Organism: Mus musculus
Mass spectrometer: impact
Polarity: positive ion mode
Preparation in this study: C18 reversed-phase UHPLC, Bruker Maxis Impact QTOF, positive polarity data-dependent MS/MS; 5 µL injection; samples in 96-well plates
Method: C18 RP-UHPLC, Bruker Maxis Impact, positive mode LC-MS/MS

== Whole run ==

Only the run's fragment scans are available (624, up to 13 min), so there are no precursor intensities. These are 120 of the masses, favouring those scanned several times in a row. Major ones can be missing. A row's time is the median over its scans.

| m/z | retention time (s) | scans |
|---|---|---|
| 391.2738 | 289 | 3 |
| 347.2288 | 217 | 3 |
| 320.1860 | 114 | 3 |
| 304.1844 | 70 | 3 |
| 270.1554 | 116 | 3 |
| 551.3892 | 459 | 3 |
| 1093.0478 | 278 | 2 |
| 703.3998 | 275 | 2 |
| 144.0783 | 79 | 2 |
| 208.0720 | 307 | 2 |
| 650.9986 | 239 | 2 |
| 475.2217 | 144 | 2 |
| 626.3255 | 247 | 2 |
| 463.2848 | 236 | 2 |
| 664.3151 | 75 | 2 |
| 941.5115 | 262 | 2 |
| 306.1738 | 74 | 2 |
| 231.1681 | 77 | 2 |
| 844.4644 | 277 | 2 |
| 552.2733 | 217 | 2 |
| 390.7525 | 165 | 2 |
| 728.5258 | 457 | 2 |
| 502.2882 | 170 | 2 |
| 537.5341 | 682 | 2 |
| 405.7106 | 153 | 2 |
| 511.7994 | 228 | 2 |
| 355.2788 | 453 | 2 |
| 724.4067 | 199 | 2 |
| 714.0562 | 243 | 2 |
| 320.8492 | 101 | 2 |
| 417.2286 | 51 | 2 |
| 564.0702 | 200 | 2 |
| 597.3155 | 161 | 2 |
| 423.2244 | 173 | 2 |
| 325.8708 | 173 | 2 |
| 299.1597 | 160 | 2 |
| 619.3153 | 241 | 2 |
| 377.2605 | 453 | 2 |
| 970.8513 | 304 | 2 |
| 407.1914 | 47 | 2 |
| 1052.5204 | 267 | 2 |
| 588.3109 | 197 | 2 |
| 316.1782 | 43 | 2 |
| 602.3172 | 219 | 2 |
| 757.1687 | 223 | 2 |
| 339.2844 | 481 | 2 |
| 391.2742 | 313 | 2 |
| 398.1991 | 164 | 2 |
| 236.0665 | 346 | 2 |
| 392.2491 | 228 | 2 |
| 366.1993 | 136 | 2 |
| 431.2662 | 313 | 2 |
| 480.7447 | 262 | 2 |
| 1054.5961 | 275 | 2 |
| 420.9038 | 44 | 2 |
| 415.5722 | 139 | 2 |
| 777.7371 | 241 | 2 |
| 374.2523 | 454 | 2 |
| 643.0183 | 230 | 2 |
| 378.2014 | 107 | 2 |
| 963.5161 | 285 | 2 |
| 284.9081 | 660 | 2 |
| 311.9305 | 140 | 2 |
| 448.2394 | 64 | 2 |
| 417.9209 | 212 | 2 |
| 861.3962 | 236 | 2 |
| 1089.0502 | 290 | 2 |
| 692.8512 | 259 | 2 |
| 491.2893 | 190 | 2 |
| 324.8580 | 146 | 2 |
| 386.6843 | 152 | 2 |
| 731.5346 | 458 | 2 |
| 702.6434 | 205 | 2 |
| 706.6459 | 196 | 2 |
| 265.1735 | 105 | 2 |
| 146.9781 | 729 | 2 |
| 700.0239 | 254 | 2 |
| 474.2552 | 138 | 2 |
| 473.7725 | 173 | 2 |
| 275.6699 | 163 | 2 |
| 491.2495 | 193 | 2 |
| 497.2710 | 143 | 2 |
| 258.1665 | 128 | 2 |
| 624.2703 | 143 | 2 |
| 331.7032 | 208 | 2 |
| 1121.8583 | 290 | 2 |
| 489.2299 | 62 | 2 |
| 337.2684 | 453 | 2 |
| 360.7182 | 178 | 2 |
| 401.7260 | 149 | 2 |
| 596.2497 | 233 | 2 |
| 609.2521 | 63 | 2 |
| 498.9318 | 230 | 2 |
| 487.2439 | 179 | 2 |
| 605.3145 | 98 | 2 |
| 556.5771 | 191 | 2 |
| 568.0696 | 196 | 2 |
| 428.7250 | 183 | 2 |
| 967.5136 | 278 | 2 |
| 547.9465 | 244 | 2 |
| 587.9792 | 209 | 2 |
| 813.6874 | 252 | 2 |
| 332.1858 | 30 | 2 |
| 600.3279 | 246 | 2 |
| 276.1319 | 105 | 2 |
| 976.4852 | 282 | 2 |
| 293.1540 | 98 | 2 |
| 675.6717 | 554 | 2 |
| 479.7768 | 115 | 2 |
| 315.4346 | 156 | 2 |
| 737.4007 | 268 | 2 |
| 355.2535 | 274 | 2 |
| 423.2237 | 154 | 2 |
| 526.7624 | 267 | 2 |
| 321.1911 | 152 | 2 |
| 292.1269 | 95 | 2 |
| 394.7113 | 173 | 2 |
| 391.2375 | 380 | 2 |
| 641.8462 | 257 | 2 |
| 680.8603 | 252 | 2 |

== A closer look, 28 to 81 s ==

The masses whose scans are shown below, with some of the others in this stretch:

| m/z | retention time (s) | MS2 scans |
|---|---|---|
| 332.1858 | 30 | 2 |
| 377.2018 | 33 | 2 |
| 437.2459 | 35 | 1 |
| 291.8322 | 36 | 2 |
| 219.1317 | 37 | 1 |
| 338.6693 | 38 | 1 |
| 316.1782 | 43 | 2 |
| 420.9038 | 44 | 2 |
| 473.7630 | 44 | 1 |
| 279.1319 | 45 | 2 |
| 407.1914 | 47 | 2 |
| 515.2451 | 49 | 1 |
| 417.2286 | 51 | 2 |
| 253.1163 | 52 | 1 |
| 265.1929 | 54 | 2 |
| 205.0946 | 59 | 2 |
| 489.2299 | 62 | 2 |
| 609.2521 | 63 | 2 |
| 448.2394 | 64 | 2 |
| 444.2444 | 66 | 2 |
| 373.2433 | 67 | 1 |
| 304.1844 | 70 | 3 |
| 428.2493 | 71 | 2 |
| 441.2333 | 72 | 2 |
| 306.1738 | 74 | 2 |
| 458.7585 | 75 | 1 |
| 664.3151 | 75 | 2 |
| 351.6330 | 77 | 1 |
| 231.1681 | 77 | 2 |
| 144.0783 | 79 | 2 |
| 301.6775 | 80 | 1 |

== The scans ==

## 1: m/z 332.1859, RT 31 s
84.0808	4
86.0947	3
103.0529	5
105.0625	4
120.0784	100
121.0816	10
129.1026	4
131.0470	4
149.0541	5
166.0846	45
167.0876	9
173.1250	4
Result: Tentative composition C19H26NO4+. This spectrum alone may not be enough to confirm it.
Assigned peaks:
- m/z 166.0846 C9H12NO2+ (C10H14O2 lost)
- m/z 103.0529 C8H7+
- m/z 84.0808 C5H10N+

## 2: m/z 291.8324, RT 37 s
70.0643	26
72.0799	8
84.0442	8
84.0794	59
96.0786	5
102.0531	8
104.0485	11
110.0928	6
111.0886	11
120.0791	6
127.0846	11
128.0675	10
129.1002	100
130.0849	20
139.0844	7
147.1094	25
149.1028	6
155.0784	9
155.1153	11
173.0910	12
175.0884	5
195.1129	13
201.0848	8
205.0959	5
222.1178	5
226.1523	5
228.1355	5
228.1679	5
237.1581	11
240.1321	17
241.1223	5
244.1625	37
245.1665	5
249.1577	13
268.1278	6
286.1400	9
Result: By mass alone: 84.0794 C5H10N+, 84.0442 C4H6NO+, 72.0799 C4H10N+, 70.0643 C4H8N+. No confident formula. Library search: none.

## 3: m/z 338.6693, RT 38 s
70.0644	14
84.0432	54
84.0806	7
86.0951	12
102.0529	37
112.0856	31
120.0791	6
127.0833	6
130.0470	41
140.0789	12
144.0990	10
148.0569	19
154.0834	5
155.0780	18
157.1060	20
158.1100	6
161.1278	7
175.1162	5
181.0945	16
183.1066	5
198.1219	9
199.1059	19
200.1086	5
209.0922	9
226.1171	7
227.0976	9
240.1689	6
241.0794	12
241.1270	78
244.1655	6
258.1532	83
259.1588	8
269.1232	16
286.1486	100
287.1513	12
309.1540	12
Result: By mass alone: 86.0951 C5H12N+, 84.0806 C5H10N+, 70.0644 C4H8N+. No confident formula. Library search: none.

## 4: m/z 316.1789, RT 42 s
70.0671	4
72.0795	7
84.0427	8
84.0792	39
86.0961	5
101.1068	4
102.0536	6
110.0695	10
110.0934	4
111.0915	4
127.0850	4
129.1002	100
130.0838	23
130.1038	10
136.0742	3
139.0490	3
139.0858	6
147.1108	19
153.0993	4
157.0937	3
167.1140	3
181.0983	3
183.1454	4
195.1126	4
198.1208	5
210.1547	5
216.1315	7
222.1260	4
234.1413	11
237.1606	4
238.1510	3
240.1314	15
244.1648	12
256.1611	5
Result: By mass alone: 102.0536 C4H8NO2+, 86.0961 C5H12N+, 72.0795 C4H10N+. No confident formula. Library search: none.

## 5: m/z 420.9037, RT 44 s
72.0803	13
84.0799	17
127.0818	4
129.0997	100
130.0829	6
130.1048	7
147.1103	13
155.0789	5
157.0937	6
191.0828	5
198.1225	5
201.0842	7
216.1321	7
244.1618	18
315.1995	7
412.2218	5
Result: By mass alone: 84.0799 C5H10N+, 72.0803 C4H10N+. No confident formula. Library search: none.

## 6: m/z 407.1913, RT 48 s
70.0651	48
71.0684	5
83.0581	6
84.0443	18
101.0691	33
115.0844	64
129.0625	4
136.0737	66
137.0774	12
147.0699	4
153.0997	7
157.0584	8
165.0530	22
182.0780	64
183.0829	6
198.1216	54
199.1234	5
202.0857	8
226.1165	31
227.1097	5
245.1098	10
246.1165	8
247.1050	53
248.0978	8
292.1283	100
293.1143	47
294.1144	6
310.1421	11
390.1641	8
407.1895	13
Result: Likely Pro-Gln-Tyr, NC(=O)CCC(NC(=O)C1CCCN1)C(=O)NC(Cc1ccc(O)cc1)C(=O)O or a close isomer (C19H26N4O6, [M+H]+). Class: Polypeptides.
Assigned peaks:
- m/z 407.1895 C19H27N4O6+ (precursor)
- m/z 390.1641 C19H24N3O6+ (NH3 lost)
- m/z 293.1143 C14H17N2O5+ (C5H10N2O lost)
- m/z 292.1283 C14H18N3O4+ (C5H9NO2 lost)
- m/z 226.1165 C10H16N3O3+ (C9H11NO3 lost)
- m/z 202.0857 C12H12NO2+
- m/z 84.0443 C4H6NO+
- m/z 70.0651 C4H8N+

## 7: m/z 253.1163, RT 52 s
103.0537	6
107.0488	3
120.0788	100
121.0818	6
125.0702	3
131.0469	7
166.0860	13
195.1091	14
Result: [M+H]+ of C12H16N2O4; a weak lead is Ser-phe, NC(CO)C(=O)NC(Cc1ccccc1)C(=O)O or something close to it. Class: Carboxylic acids and derivatives.
Assigned peaks:
- m/z 166.0860 C9H12NO2+ (C3H5NO2 lost)
- m/z 103.0537 C8H7+ (C4H10N2O4 lost)

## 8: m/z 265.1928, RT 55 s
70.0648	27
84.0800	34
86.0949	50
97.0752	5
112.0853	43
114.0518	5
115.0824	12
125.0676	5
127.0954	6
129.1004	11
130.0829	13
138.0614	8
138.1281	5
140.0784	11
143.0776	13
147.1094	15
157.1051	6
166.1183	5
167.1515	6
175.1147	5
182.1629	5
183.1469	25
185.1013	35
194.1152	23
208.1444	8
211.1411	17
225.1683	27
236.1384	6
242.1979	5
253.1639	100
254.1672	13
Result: By mass alone: 138.1281 C9H16N+, 70.0648 C4H8N+. No confident formula. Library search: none.

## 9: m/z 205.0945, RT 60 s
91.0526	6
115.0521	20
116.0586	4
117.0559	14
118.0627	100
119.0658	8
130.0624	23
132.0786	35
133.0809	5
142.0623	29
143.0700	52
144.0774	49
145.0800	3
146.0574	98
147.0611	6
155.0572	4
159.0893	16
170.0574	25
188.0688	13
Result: Precursor loses H2O + NH3 to 170.0574, CH2O2 to 159.0893, C2H5NO2 to 130.0624. No confident formula. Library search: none.

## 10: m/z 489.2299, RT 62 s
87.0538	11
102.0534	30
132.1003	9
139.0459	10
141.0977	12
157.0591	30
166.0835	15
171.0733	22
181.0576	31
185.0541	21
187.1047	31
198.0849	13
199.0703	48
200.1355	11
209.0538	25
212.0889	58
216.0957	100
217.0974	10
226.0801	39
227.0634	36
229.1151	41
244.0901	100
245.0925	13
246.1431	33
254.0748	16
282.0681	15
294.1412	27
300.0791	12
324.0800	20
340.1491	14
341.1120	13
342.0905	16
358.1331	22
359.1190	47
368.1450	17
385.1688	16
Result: [M+H]+ of C19H32N6O9; a weak lead is CCC(C)C(NC(=O)C(CC(N)=O)NC(=O)C(CCC(=O)O)NC(=O)C(N)CC(N)=O)C(=O)O or something close to it.
Chance of each structure for C19H32N6O9 [M+H]+:
- 0.25 CCC(C)C(NC(=O)C(CC(N)=O)NC(=O)C(CCC(=O)O)NC(=O)C(N)CC(N)=O)C(=O)O
- 0.08 CC(C)CC(NC(=O)C(CC(N)=O)NC(=O)C(CCC(=O)O)NC(=O)C(N)CC(N)=O)C(=O)O (in silico)
- 0.67 none of these
Assigned peaks:
- m/z 368.1450 C16H22N3O7+ (C3H11N3O2 lost)
- m/z 359.1190 C13H19N4O8+ (C6H14N2O lost)
- m/z 358.1331 C13H20N5O7+ (C6H13NO2 lost)
- m/z 342.0905 C13H16N3O8+ (C6H17N3O lost)
- m/z 340.1491 C15H22N3O6+ (C4H11N3O3 lost)
- m/z 324.0800 C8H14N5O9+ (C11H19N lost)
- m/z 300.0791 C6H14N5O9+ (C13H19N lost)
- m/z 294.1412 C9H20N5O6+ (C10H13NO3 lost)
- m/z 282.0681 C6H12N5O8+
- m/z 229.1151 C5H17N4O6+
- m/z 199.0703 C8H11N2O4+

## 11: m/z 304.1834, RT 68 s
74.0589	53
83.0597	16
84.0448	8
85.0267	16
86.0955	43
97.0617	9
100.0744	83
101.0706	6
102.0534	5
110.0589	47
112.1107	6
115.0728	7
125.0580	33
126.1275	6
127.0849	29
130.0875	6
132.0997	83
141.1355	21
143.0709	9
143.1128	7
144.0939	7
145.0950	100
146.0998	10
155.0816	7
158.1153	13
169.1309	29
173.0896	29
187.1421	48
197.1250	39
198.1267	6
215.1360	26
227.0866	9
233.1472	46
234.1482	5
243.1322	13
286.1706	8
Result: By mass alone: 126.1275 C8H16N+, 112.1107 C7H14N+, 101.0706 C4H9N2O+, 86.0955 C5H12N+, 84.0448 C4H6NO+, 83.0597 C4H7N2+, 74.0589 C3H8NO+. No confident formula. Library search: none.

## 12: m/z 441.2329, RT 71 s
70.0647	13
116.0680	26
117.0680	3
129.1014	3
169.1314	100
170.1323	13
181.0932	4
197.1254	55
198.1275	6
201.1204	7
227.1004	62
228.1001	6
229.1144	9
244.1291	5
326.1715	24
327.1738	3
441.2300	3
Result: Likely formula C20H32N4O7 ([M+H]+, ion C20H33N4O7+). Class: Polypeptides.
Chance of each structure for C20H32N4O7 [M+H]+:
- 0.22 CC(C)C(NC(=O)C1CCCN1)C(=O)NC(CCC(=O)O)C(=O)N1CCCC1C(=O)O (in silico)
- 0.78 none of these
Assigned peaks:
- m/z 441.2300 C20H33N4O7+ (precursor)
- m/z 326.1715 C15H24N3O5+ (C5H9NO2 lost)
- m/z 244.1291 C10H18N3O4+ (C10H15NO3 lost)
- m/z 229.1144 C5H17N4O6+
- m/z 227.1004 C10H15N2O4+
- m/z 197.1254 C5H17N4O4+
- m/z 70.0647 C4H8N+

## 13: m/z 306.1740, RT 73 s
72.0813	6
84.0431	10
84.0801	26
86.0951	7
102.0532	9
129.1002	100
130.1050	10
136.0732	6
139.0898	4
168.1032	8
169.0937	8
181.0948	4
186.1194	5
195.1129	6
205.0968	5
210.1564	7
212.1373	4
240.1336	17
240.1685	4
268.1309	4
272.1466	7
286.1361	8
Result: By mass alone: 86.0951 C5H12N+, 84.0801 C5H10N+, 72.0813 C4H10N+. No confident formula. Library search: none.

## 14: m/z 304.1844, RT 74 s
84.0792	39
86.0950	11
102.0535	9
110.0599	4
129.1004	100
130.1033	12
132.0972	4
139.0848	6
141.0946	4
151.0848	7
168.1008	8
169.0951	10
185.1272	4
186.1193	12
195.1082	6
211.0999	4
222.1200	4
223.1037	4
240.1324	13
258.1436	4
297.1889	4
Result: Tentative composition C13H26N3O5+. A better scan would help confirm this.

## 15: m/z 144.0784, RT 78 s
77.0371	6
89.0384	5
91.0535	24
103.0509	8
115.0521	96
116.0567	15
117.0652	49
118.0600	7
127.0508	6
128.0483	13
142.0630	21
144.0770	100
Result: No confident formula. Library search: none.

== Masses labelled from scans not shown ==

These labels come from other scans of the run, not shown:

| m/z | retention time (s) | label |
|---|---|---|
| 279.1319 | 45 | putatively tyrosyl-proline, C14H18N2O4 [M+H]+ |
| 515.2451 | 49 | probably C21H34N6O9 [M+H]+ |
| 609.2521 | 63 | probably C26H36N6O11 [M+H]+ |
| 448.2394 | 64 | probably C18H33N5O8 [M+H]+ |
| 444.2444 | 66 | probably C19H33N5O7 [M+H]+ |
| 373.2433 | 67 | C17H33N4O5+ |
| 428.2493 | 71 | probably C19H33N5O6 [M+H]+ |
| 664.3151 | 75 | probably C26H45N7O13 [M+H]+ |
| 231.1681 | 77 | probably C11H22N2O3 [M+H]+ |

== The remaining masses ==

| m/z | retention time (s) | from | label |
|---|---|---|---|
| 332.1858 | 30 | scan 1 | tentatively C19H26NO4+ |
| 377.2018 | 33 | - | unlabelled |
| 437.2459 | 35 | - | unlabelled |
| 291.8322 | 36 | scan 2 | unlabelled |
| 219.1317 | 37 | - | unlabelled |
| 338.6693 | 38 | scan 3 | unlabelled |
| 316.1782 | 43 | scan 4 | unlabelled |
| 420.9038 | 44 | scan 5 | unlabelled |
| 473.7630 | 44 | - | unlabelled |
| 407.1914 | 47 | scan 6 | likely Pro-Gln-Tyr or an isomer, C19H26N4O6 [M+H]+ |
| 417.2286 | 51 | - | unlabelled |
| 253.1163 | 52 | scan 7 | tentatively Ser-phe or an isomer, C12H16N2O4 [M+H]+ |
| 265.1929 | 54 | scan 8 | unlabelled |
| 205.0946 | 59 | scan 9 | unlabelled |
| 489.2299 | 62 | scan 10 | tentatively CCC(C)C(NC(=O)C(CC(N)=O)NC(=O)C(CCC(=O)O)NC(=O)C(N)CC(N)=O)C(=O)O or an isomer, C19H32N6O9 [M+H]+ |
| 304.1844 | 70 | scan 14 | tentatively C13H26N3O5+ |
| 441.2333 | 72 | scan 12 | probably C20H32N4O7 [M+H]+ |
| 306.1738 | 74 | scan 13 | unlabelled |
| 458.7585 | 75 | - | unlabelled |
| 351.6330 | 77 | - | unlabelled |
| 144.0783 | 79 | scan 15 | unlabelled |
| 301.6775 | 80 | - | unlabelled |